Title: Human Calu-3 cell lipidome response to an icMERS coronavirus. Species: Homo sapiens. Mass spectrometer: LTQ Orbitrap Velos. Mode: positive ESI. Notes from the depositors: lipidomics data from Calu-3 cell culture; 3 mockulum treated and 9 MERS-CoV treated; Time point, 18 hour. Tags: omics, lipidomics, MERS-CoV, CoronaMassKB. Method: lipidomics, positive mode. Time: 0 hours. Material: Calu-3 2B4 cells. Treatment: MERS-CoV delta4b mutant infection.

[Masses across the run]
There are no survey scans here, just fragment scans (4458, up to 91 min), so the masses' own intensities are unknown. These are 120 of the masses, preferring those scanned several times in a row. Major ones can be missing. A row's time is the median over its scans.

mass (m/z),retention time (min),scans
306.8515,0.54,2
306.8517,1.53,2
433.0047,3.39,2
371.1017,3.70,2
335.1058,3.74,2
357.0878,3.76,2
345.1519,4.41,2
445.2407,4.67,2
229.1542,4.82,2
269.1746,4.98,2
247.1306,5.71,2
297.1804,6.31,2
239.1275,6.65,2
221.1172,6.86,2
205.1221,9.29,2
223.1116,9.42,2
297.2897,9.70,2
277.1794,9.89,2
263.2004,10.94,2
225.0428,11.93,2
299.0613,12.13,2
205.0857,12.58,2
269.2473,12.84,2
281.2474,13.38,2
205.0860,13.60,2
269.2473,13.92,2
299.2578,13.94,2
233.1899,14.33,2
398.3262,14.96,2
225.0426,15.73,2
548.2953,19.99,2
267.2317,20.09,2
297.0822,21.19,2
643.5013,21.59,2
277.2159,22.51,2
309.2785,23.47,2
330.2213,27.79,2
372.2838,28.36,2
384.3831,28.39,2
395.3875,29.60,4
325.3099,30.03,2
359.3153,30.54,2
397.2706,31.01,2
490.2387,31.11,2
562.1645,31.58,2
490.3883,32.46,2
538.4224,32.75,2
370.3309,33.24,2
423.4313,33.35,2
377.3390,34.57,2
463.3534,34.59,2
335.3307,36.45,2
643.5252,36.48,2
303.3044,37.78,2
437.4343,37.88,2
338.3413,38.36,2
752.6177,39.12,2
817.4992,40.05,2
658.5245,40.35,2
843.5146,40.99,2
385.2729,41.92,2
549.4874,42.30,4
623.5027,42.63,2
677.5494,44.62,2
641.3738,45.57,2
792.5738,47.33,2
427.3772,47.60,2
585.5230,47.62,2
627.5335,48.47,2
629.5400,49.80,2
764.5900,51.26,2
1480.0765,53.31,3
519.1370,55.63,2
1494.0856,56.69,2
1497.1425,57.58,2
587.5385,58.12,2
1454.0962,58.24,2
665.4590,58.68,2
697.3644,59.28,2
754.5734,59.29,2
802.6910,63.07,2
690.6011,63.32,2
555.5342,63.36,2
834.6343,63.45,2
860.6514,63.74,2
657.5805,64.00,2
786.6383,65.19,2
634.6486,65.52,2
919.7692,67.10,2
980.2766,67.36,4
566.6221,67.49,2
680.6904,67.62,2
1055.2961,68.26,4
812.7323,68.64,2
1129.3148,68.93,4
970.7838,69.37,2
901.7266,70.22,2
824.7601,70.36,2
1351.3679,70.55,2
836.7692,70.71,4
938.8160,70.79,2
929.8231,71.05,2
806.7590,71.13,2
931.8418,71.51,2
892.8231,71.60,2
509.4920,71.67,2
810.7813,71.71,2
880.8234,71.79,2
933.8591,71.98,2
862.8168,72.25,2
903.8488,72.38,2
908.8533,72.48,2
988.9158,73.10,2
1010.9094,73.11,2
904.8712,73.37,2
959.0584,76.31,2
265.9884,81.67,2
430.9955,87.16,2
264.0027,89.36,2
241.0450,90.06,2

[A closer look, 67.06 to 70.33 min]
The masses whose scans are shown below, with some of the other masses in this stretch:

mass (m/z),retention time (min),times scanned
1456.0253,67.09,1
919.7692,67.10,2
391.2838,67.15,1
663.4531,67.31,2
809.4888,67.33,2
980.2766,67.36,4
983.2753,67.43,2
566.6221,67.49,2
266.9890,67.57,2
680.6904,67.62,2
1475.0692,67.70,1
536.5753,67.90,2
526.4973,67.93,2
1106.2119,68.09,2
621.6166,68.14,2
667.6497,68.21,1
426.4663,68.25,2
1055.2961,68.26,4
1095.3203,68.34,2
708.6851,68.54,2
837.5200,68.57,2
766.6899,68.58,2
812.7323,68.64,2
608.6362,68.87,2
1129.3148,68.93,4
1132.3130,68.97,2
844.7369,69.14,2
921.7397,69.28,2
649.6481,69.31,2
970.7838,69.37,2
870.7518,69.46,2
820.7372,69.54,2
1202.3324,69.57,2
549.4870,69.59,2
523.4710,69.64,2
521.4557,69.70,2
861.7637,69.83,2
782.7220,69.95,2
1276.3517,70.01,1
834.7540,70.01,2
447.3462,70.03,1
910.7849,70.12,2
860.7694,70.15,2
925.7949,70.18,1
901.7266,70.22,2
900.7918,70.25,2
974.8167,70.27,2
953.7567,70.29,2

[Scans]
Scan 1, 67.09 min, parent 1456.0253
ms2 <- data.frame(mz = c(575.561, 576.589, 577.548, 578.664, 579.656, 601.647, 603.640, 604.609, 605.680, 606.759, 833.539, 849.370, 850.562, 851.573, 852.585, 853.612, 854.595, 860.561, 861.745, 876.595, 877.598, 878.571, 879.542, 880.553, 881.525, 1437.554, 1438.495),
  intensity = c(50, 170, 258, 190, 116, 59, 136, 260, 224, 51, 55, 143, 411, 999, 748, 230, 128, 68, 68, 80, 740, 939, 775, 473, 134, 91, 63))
Best ion formula, uncertain: C81H149O17P2+. This ion alone may not settle the call. Much of the strong signal is not assigned to this ion.

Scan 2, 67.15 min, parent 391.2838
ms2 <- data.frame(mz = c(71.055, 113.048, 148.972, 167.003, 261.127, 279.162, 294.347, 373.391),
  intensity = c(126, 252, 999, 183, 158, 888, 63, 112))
Best ion formula, uncertain: C24H39O4+. A better scan would help confirm this. Much of the strong signal is not assigned to this ion.

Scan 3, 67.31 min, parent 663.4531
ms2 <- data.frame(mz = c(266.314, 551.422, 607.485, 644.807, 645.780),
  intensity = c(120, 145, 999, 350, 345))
The ion is C42H64O4P+. A better scan would help confirm this. Much of the strong signal is not assigned to this ion.

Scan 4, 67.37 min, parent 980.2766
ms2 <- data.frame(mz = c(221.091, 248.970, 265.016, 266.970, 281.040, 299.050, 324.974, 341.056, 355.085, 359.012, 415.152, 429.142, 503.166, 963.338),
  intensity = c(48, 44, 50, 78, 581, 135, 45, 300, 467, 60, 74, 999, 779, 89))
Likely siloxane background ion. A better scan would help confirm this.

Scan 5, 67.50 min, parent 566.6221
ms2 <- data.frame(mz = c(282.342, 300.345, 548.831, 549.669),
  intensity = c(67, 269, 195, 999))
Best ion formula, uncertain: C38H80NO+. A better scan would help confirm this. Much of the strong signal is not assigned to this ion.

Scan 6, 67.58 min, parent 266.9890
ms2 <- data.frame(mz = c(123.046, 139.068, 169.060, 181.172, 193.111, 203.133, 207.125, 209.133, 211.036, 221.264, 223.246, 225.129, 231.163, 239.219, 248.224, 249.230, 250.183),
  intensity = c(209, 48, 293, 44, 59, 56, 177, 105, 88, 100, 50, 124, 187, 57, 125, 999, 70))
Likely inorganic or metal-containing ion. A better scan would help confirm this.

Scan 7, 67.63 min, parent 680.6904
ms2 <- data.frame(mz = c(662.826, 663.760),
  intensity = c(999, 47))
The ion is C44H90NO3+. A better scan would help confirm this.

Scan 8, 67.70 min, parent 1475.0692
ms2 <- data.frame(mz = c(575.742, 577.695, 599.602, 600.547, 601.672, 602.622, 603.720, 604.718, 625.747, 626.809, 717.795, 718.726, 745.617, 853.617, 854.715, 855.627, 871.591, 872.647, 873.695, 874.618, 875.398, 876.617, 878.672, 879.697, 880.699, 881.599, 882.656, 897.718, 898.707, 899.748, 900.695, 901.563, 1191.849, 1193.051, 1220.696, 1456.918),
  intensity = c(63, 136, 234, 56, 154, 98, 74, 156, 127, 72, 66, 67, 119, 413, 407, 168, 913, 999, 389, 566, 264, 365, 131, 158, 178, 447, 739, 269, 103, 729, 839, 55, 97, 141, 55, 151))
Best ion formula, uncertain: C81H154NO17P2+. A better scan would help confirm this. Much of the strong signal is not assigned to this ion.

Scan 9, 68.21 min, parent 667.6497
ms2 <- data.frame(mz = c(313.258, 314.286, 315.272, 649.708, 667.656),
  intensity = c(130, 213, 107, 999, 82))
Best ion formula, uncertain: C43H85O4+. What was isolated is the M+2 isotope of that ion.

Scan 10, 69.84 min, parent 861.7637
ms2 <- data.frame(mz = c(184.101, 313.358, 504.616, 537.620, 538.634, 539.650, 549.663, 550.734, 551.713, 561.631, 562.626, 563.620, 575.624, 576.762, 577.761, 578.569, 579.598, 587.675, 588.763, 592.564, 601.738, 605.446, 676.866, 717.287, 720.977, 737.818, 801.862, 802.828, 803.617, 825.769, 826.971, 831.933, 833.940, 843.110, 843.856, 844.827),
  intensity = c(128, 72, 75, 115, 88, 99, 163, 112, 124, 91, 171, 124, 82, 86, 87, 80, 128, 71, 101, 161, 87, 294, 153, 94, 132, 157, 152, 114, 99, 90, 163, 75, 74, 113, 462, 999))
Best ion formula, uncertain: C53H101N2O6+. This ion alone may not settle the call.

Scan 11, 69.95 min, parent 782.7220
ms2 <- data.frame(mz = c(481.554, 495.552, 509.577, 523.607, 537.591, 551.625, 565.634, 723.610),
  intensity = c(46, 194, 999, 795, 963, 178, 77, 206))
Best ion formula, uncertain: C48H96NO6+.

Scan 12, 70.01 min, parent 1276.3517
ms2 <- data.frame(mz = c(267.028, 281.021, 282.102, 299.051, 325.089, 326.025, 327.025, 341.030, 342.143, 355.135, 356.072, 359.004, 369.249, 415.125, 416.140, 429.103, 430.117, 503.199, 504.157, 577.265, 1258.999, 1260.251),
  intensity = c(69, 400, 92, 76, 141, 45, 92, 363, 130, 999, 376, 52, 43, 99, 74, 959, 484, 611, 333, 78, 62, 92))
Likely siloxane background ion. A better scan would help confirm this.

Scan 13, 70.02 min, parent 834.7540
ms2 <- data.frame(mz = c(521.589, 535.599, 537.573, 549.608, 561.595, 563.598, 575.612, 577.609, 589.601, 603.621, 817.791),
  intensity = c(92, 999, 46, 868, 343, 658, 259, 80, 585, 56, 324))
Best ion formula, uncertain: C52H100NO6+. A better scan would help confirm this.

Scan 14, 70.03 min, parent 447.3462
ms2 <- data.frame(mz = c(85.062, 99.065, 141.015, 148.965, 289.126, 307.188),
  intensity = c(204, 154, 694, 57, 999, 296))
Best ion formula, uncertain: C28H47O4+. A better scan would help confirm this. Much of the strong signal is not assigned to this ion.

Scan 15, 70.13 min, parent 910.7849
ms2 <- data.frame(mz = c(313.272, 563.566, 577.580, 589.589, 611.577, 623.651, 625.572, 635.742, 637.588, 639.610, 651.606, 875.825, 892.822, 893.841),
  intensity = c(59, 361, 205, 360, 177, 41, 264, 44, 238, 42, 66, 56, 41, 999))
Best ion formula, uncertain: C58H104NO6+. A better scan would help confirm this.

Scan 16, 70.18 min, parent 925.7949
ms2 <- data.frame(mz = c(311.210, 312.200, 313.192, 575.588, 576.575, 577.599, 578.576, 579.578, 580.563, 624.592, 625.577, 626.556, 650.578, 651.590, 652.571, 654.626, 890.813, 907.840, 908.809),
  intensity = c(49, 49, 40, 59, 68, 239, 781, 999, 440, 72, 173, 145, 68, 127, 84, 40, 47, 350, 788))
Best ion formula, uncertain: C58H105N2O6+. This ion alone may not settle the call.

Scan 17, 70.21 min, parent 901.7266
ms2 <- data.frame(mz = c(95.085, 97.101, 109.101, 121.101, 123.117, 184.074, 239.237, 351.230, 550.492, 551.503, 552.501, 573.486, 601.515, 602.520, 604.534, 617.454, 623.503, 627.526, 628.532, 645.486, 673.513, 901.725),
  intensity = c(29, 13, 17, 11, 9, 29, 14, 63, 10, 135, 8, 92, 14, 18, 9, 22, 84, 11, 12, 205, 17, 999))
Best ion formula, uncertain: C57H98NaO6+.
Fragment ions:
- 95.085 C7H11+
- 97.101 C7H13+
- 109.101 C8H13+
- 121.101 C9H13+
- 123.117 C9H15+
- 239.237 C16H31O+
- 351.230 C22H32NaO2+
- 601.515 C37H70NaO4+
- 617.454 C39H62NaO4+
- 645.486 C41H66NaO4+
- 901.725 C57H98NaO6+ (precursor)

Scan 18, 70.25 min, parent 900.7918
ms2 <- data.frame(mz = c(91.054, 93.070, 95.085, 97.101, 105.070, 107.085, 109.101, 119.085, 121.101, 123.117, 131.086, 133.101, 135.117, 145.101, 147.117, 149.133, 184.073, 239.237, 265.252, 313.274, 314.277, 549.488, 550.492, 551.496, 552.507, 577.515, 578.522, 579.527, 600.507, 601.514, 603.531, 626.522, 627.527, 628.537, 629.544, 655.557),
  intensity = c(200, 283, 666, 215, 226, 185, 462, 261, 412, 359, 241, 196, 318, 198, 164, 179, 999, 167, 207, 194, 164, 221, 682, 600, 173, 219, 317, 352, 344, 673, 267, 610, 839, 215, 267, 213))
Low-mass fragments fit 149.133 C11H17+, 147.117 C11H15+, 145.101 C11H13+, 135.117 C10H15+, 133.101 C10H13+, 131.086 C10H11+, 123.117 C9H15+, 121.101 C9H13+, 119.085 C9H11+, 109.101 C8H13+, 107.085 C8H11+, 105.070 C8H9+, 97.101 C7H13+, 95.085 C7H11+, 93.070 C7H9+, 91.054 C7H7+. Possible markers: 91.054 (benzyl or tropylium).

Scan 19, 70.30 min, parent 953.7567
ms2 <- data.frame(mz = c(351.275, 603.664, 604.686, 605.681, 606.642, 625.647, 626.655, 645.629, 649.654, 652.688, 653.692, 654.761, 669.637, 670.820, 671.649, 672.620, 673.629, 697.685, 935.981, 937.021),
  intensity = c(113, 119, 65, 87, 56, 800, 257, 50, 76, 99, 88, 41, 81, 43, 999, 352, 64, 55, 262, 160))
Best ion formula, uncertain: C61H102NaO6+.
Fragment ions:
- 351.275 C18H39O6+
- 625.647 C41H85O3+
- 669.637 C42H85O5+
- 673.629 C48H81O+

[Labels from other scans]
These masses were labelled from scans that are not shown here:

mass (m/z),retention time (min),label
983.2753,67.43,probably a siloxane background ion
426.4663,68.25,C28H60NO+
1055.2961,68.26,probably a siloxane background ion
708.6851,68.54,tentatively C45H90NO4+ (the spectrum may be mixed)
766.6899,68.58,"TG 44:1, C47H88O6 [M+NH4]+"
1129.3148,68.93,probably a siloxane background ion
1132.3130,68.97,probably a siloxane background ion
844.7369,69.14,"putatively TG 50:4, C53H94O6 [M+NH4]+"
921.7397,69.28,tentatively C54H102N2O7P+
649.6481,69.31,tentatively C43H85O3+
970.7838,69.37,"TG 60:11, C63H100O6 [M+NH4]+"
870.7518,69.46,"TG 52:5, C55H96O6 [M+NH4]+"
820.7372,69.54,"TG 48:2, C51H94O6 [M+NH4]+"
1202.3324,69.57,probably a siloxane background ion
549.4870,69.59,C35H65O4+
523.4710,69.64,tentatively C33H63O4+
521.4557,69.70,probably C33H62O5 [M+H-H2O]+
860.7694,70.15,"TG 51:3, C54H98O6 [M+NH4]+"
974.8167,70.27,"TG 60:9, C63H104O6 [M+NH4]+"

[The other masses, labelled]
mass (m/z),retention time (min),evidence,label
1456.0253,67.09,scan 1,tentatively C81H149O17P2+ (the spectrum may be mixed)
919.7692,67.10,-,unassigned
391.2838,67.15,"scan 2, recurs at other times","tentatively C24H39O4+ (the spectrum may be mixed) (perhaps background, or a peak's tail)"
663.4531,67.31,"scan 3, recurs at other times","probably C42H64O4P+ (the spectrum may be mixed) (perhaps background, or a peak's tail)"
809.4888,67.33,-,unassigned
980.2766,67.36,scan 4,probably a siloxane background ion
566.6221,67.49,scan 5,tentatively C38H80NO+ (the spectrum may be mixed)
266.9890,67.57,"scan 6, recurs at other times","probably an inorganic or metal-containing ion (perhaps background, or a peak's tail)"
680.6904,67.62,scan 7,probably C44H90NO3+
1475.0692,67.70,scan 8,tentatively C81H154NO17P2+ (the spectrum may be mixed)
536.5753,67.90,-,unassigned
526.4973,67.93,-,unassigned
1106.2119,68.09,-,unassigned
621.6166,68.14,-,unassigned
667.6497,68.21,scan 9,perhaps an isotope peak of C43H85O4+
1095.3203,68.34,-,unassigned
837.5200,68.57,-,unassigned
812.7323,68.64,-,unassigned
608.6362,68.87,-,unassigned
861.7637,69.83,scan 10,tentatively C53H101N2O6+
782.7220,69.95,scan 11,tentatively C48H96NO6+
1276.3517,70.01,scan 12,probably a siloxane background ion
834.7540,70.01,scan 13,tentatively C52H100NO6+
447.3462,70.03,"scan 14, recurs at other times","tentatively C28H47O4+ (the spectrum may be mixed) (perhaps background, or a peak's tail)"
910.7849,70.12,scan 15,tentatively C58H104NO6+
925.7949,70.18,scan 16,tentatively C58H105N2O6+
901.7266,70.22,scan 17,tentatively C57H98NaO6+
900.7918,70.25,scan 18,unassigned
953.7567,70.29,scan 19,tentatively C61H102NaO6+